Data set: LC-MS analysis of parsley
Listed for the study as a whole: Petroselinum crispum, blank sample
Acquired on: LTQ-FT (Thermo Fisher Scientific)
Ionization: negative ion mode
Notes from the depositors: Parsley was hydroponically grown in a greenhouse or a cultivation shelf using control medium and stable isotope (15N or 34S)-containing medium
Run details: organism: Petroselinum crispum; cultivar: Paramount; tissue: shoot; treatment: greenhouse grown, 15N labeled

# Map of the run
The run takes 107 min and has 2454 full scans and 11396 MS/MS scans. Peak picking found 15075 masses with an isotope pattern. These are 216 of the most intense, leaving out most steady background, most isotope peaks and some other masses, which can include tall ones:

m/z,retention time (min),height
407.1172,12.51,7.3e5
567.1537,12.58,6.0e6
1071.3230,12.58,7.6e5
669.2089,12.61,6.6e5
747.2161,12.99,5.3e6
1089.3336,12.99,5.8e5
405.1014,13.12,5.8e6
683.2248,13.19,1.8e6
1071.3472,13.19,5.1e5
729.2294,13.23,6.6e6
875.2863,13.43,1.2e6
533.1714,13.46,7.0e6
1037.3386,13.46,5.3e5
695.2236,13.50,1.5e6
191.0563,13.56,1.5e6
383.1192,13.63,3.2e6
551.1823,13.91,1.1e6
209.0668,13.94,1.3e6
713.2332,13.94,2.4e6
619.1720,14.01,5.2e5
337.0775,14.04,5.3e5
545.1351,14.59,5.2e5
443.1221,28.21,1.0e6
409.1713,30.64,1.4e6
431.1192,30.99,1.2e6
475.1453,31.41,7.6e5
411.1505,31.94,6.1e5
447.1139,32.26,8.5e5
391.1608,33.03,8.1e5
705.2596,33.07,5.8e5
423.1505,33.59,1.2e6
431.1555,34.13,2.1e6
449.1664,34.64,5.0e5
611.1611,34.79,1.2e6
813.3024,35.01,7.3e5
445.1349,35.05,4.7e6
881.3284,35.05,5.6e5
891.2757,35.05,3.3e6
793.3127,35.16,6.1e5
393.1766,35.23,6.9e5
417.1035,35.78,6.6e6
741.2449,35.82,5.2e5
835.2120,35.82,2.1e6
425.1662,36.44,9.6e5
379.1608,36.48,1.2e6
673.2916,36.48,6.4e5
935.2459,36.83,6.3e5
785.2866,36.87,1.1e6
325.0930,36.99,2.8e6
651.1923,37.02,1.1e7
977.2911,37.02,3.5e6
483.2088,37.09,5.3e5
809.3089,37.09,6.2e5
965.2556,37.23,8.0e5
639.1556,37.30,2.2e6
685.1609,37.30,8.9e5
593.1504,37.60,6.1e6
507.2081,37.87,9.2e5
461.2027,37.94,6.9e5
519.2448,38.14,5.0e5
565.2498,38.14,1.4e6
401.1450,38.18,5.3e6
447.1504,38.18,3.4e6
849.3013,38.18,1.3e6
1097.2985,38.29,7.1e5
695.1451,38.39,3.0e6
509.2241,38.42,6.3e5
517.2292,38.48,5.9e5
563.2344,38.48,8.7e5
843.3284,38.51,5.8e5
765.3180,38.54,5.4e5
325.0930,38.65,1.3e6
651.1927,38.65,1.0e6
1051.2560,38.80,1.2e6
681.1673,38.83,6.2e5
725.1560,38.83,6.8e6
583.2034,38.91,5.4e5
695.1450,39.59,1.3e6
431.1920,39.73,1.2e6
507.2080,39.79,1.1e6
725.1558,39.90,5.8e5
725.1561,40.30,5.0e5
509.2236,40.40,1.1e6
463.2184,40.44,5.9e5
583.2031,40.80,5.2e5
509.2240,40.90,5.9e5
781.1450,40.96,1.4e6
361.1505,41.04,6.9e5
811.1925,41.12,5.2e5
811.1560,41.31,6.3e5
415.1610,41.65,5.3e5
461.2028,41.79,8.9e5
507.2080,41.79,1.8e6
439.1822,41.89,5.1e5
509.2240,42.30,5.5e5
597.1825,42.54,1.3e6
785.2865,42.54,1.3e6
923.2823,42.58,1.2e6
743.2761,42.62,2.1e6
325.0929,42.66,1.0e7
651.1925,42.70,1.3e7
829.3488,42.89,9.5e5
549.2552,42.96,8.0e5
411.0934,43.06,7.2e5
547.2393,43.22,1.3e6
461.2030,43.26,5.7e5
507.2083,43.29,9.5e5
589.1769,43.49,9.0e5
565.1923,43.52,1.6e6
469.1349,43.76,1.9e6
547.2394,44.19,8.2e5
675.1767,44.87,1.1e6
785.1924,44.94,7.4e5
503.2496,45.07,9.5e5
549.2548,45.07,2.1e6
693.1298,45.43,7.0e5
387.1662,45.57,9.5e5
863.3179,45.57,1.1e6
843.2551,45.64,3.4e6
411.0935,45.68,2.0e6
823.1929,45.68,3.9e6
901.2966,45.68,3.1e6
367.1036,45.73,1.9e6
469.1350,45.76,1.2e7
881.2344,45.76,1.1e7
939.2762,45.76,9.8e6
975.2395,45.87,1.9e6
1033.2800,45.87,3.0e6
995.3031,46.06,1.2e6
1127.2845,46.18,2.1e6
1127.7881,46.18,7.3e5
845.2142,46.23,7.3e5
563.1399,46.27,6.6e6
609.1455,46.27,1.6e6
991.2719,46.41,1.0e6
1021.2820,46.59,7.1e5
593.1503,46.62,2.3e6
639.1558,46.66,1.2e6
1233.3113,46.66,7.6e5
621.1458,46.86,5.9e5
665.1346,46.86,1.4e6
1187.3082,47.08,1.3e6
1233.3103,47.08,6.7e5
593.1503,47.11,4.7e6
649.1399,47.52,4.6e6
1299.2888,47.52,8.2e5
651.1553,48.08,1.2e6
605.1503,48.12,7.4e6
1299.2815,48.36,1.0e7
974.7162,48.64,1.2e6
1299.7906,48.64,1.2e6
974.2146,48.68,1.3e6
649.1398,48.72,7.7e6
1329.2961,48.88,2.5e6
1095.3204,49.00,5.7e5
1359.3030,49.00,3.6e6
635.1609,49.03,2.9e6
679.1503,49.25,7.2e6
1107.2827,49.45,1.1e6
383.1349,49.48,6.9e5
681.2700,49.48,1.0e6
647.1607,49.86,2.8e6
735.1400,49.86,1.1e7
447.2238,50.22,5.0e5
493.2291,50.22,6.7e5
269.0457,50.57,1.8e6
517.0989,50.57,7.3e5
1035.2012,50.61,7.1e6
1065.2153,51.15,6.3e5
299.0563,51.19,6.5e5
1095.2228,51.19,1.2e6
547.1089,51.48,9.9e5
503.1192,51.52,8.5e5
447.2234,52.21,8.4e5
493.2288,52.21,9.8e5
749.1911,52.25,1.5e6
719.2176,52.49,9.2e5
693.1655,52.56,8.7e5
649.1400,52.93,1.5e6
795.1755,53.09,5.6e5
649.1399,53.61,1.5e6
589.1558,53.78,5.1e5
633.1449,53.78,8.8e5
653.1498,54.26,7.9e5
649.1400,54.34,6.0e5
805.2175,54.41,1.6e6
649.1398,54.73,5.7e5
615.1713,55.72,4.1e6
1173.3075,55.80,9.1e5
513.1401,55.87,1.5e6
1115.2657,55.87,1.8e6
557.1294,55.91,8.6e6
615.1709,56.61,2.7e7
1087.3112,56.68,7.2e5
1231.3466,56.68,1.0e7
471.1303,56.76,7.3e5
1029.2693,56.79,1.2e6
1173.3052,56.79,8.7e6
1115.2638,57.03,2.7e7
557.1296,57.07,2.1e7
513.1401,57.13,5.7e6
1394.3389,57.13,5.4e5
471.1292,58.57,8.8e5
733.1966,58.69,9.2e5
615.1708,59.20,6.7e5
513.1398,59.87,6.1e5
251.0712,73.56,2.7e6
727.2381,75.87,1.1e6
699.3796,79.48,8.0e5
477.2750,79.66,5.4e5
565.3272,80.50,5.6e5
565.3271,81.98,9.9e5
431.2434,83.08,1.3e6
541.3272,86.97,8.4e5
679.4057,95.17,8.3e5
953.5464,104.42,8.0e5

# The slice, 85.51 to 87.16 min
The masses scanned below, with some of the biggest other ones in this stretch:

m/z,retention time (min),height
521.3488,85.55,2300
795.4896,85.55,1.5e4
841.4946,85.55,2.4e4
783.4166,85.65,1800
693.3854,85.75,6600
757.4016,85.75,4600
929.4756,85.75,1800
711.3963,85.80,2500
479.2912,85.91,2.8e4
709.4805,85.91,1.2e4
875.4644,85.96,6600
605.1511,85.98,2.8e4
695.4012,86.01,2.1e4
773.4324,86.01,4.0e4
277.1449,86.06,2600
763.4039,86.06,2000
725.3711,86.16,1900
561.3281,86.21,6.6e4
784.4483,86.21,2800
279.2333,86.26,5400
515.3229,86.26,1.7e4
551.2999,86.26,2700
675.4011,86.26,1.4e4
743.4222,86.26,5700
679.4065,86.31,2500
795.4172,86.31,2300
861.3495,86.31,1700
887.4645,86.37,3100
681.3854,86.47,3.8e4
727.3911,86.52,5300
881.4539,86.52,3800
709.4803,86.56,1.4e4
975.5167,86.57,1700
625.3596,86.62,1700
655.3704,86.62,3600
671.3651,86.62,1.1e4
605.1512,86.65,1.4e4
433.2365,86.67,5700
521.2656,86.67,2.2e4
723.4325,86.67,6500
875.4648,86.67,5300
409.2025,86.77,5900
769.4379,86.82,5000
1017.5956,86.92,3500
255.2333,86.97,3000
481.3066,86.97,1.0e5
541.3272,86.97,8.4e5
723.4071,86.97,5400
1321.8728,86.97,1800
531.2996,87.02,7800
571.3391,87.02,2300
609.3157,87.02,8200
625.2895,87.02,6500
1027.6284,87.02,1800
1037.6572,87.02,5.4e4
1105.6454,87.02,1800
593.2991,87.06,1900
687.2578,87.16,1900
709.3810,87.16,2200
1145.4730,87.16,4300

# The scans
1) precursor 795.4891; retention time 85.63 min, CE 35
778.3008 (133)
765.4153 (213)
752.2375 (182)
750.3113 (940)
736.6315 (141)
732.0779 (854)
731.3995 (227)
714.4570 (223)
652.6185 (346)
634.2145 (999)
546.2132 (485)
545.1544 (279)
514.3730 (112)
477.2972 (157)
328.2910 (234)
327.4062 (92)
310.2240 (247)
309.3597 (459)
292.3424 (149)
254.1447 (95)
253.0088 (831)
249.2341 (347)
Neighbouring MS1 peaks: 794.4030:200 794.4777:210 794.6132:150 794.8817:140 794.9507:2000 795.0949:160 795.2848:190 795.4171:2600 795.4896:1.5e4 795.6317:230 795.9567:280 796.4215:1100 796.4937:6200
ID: Ion formula probably C43H71O13-. This scan alone may not settle the call. Much of the strong signal is not assigned to this ion.

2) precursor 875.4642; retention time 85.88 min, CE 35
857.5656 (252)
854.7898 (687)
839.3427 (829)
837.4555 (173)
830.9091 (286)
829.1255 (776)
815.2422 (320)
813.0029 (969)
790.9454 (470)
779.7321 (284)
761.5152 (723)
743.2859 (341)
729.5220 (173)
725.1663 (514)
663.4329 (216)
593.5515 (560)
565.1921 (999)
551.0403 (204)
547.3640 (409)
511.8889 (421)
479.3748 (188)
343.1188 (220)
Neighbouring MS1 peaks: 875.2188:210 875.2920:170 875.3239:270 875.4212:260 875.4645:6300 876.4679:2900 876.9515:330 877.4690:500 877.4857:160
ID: Ion formula probably C43H71O18-. Much of the strong signal is not assigned to this ion.

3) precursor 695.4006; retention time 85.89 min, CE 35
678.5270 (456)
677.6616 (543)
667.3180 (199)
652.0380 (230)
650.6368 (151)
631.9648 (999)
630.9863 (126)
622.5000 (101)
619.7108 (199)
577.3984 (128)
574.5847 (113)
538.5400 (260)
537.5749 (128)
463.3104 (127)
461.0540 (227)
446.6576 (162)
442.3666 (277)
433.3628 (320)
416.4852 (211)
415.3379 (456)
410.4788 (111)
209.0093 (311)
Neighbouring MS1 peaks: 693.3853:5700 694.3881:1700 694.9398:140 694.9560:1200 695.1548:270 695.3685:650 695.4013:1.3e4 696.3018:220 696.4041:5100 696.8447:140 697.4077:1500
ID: Ion formula probably C37H59O12-. Much of the strong signal is not assigned to this ion.

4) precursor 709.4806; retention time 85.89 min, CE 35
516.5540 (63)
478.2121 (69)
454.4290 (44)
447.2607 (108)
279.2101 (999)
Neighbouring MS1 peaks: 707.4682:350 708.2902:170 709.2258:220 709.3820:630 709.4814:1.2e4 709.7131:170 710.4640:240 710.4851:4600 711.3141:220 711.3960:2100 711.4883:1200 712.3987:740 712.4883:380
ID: Tentatively CCCCCC=CCC=CCCCCCCCC(=O)OCC(COP(=O)(O)OC)OC(=O)CCCCCCCC=CCC=CCCCCC or a related isomer (C40H71O8P, [M-H]-). This scan alone may not settle the call. Estimated probability 0.66.
Assigned peaks:
- 279.2101: C14H32O3P-

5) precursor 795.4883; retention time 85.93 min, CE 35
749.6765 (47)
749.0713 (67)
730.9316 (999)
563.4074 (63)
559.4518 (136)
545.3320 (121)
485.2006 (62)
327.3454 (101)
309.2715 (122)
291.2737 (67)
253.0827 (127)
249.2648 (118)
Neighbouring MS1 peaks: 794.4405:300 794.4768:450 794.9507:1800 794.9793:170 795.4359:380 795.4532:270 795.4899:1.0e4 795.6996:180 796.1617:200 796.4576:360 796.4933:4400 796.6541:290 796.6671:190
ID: Ion formula probably C43H71O13-. This scan alone may not settle the call. Much of the strong signal is not assigned to this ion.

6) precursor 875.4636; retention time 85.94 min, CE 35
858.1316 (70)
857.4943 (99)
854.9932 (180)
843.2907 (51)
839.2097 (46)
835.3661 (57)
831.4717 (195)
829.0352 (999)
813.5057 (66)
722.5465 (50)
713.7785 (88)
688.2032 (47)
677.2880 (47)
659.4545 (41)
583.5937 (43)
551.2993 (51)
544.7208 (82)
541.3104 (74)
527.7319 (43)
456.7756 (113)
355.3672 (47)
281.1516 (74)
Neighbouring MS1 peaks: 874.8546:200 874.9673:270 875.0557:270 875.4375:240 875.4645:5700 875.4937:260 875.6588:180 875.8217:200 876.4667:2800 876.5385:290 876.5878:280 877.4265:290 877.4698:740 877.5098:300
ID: Ion formula probably C43H71O18-. This scan alone may not settle the call. Much of the strong signal is not assigned to this ion.

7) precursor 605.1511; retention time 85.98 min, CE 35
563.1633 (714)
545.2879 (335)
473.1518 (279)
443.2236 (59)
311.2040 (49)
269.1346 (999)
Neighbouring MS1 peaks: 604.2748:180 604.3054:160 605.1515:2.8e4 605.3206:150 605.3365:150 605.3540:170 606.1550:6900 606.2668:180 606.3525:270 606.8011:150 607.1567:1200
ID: Ion formula probably C28H29O15-. Much of the strong signal is not assigned to this ion.

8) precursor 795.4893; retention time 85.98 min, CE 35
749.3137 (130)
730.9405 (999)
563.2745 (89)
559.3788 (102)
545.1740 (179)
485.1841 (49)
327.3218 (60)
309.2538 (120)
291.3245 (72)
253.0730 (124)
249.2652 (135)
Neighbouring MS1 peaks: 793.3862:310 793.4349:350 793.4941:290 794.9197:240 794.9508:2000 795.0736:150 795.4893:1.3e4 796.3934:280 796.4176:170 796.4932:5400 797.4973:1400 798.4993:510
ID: Ion formula probably C43H71O13-. This scan alone may not settle the call. Much of the strong signal is not assigned to this ion.

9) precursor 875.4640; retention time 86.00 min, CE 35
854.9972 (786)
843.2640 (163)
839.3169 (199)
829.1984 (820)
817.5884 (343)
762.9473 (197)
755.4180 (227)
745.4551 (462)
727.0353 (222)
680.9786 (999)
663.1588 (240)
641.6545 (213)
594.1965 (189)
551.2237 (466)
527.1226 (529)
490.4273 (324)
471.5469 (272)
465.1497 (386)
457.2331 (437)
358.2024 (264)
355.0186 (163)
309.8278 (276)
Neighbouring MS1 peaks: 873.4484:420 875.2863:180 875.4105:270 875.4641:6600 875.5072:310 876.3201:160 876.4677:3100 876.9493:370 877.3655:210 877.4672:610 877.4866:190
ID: Ion formula probably C43H71O18-. This scan alone may not settle the call. Much of the strong signal is not assigned to this ion.

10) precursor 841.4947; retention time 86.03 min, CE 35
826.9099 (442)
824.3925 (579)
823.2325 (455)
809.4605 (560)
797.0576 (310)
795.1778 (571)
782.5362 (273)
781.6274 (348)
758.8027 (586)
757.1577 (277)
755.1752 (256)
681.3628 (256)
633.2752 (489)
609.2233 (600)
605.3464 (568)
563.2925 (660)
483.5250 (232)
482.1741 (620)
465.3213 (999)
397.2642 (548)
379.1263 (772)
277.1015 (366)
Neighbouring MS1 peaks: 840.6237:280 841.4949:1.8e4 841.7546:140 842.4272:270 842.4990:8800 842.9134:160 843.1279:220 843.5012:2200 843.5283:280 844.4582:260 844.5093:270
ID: Ion formula probably C44H73O15-. Much of the strong signal is not assigned to this ion.

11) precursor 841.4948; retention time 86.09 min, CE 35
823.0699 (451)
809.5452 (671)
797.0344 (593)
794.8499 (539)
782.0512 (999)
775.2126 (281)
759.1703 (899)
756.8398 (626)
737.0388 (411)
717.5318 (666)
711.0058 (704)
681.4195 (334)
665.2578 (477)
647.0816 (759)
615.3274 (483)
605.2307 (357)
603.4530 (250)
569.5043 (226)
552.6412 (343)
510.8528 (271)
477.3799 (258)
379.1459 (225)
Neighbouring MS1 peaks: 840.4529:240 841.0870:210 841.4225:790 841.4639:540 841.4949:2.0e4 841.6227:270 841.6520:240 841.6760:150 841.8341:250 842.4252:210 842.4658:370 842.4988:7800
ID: Ion formula probably C44H73O15-. Much of the strong signal is not assigned to this ion.

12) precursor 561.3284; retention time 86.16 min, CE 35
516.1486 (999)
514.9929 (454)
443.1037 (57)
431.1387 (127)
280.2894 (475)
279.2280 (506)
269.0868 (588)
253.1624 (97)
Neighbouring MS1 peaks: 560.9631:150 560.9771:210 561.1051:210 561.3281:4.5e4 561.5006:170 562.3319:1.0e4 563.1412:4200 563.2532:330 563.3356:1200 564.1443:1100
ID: Ion formula probably C28H49O11-. Another ion of the same compound would help confirm this. Much of the strong signal is not assigned to this ion.

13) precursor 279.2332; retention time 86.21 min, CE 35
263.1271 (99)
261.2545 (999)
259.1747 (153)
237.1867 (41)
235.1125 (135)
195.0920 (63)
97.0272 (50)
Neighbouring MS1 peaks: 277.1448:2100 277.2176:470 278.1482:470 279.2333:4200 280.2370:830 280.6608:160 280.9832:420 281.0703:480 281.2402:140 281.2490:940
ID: Ion formula probably C18H31O2-. This scan alone may not settle the call. Much of the strong signal is not assigned to this ion.

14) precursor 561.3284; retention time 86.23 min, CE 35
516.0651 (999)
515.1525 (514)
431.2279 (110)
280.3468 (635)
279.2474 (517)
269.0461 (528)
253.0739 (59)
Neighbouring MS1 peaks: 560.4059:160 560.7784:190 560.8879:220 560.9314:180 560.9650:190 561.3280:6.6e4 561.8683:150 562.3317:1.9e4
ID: Ion formula probably C28H49O11-. Another ion of the same compound would help confirm this. Much of the strong signal is not assigned to this ion.

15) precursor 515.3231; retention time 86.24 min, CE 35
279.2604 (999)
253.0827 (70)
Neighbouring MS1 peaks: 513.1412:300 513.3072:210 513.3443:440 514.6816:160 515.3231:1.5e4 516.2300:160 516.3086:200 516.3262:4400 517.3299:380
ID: Elutes with scan 12, and the two masses fit one molecule, C27H48O9, as [M+HCOO]- there and [M-H]- here. So this ion is probably C27H47O9-.

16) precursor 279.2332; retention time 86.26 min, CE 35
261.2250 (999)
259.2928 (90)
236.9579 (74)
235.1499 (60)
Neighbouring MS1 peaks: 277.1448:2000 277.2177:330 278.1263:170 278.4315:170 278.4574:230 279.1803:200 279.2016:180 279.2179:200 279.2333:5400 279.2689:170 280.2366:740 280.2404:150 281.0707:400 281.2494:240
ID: Ion formula probably C18H31O2-. This scan alone may not settle the call.

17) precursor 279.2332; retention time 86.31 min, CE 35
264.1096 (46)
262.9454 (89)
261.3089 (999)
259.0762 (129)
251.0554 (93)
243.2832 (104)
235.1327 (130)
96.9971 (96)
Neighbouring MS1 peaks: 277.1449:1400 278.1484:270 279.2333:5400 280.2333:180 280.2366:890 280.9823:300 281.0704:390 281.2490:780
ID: Ion formula probably C18H31O2-. This scan alone may not settle the call. Much of the strong signal is not assigned to this ion.

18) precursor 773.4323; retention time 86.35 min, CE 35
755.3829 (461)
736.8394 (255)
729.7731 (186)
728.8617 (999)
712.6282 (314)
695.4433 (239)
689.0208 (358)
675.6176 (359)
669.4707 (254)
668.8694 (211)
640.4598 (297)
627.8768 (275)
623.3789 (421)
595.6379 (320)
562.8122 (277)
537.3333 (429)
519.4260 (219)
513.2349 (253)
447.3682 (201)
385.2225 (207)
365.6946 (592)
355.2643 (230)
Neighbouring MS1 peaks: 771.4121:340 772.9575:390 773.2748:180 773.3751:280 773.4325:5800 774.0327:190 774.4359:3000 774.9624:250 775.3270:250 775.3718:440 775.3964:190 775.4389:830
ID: Ion formula probably C39H65O15-. Much of the strong signal is not assigned to this ion.

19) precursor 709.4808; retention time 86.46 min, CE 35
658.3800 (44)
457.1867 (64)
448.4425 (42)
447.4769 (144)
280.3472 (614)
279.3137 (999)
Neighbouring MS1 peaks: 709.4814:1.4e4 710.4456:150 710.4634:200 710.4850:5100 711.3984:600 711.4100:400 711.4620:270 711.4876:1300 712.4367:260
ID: Ion formula probably C40H70O8P-. This scan alone may not settle the call. Much of the strong signal is not assigned to this ion.

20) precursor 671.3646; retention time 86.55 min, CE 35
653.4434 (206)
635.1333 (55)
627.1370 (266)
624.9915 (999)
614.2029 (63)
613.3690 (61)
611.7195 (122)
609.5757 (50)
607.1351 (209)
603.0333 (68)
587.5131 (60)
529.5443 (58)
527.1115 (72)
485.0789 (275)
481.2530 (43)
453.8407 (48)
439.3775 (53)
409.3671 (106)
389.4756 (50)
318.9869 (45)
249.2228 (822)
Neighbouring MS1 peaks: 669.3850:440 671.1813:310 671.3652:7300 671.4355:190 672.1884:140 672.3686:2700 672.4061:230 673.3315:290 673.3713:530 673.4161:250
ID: Ion formula probably C34H55O13-. Much of the strong signal is not assigned to this ion.

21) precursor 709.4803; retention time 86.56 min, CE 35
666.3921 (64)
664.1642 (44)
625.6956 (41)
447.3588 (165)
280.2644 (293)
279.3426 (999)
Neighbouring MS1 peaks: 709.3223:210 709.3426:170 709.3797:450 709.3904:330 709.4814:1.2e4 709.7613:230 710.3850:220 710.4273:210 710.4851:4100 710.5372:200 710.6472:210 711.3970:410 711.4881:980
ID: Ion formula probably C40H70O8P-. This scan alone may not settle the call. Much of the strong signal is not assigned to this ion.

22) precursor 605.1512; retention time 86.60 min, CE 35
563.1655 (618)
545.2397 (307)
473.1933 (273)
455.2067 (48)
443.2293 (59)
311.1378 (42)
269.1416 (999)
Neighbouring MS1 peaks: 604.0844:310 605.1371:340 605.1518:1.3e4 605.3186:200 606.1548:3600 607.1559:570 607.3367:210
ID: Ion formula probably C28H29O15-. This scan alone may not settle the call. Much of the strong signal is not assigned to this ion.

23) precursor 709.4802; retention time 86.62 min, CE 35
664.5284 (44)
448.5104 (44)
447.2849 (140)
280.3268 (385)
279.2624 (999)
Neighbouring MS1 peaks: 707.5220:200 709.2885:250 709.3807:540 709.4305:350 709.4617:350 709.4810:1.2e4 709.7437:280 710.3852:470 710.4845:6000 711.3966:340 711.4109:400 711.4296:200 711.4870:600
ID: Ion formula probably C40H70O8P-. This scan alone may not settle the call. Much of the strong signal is not assigned to this ion.

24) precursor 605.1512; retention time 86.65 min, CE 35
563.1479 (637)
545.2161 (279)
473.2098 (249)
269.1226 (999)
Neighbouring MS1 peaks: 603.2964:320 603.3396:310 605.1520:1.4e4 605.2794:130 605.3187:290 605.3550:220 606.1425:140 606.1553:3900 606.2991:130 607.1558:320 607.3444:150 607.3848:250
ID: Ion formula probably C28H29O15-. This scan alone may not settle the call. Much of the strong signal is not assigned to this ion.

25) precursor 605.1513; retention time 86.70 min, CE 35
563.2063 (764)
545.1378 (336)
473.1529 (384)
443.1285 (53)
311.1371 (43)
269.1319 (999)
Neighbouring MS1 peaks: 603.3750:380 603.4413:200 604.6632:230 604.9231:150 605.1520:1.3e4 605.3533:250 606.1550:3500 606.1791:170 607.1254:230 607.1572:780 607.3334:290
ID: Ion formula probably C28H29O15-. This scan alone may not settle the call. Much of the strong signal is not assigned to this ion.

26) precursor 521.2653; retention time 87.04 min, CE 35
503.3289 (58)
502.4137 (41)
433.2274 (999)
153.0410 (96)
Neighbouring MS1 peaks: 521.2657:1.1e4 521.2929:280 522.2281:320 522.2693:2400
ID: Formula candidates: C30H37N2O6-, score 0.62. If right, neutral C30H38N2O6, [M-H]-.

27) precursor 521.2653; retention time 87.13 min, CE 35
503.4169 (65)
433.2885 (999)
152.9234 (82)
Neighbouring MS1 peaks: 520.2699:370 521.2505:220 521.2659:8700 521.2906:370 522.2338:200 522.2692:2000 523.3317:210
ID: Formula candidates: C28H42O7P-, score 0.09.

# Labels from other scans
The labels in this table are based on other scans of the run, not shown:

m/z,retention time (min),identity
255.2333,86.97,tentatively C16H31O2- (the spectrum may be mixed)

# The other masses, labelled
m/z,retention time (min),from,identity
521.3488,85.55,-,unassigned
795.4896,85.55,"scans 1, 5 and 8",tentatively C43H71O13- (the spectrum may be mixed)
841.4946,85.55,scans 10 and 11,tentatively C44H73O15- (the spectrum may be mixed)
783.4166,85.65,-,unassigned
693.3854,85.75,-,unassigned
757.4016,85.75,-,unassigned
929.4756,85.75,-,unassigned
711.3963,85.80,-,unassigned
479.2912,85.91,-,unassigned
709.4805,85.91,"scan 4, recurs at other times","tentatively CCCCCC=CCC=CCCCCCCCC(=O)OCC(COP(=O)(O)OC)OC(=O)CCCCCCCC=CCC=CCCCCC or an isomer, C40H71O8P [M-H]- (perhaps background, or a peak's tail)"
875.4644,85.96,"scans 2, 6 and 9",tentatively C43H71O18- (the spectrum may be mixed)
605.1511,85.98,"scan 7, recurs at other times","tentatively C28H29O15- (the spectrum may be mixed) (perhaps background, or a peak's tail)"
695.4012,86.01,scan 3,tentatively C37H59O12- (the spectrum may be mixed)
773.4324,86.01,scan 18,tentatively C39H65O15- (the spectrum may be mixed)
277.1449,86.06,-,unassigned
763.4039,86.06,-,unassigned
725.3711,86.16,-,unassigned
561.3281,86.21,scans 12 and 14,"tentatively C28H49O11- (the spectrum may be mixed), which with 515.3229 and 551.2999 fits [M+HCOO]- of C27H48O9"
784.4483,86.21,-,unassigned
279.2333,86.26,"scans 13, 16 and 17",tentatively C18H31O2- (the spectrum may be mixed)
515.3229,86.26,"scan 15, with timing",probably [M-H]- of the molecule that gives 561.3281 (tentatively C27H48O9)
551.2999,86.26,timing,probably [M+Cl]- of the molecule that gives 561.3281 (tentatively C27H48O9)
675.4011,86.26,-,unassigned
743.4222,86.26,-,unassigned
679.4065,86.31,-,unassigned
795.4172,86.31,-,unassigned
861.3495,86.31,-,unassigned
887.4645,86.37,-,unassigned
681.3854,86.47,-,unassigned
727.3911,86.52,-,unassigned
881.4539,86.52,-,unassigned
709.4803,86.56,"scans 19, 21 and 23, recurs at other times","tentatively C40H70O8P- (the spectrum may be mixed) (perhaps background, or a peak's tail)"
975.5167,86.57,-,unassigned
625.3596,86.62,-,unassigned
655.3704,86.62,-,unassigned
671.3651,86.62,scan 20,tentatively C34H55O13- (the spectrum may be mixed)
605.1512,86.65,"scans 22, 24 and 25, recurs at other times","tentatively C28H29O15- (the spectrum may be mixed) (perhaps background, or a peak's tail)"
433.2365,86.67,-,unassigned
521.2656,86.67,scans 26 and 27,unassigned
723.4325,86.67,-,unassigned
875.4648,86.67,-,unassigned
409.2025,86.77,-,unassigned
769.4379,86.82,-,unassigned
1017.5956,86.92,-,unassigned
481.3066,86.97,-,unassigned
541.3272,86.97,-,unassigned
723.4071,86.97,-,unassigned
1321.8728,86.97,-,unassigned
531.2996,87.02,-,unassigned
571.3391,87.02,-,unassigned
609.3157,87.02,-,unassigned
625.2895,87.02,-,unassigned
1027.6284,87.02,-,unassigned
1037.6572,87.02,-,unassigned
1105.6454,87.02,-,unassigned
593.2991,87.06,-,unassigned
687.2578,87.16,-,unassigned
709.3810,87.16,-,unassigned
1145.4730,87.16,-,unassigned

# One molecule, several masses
- At 86.21 min, 3 masses probably come from one molecule, C27H48O9: 561.3281 [M+HCOO]-, 515.3229 [M-H]- and 551.2999 [M+Cl]-.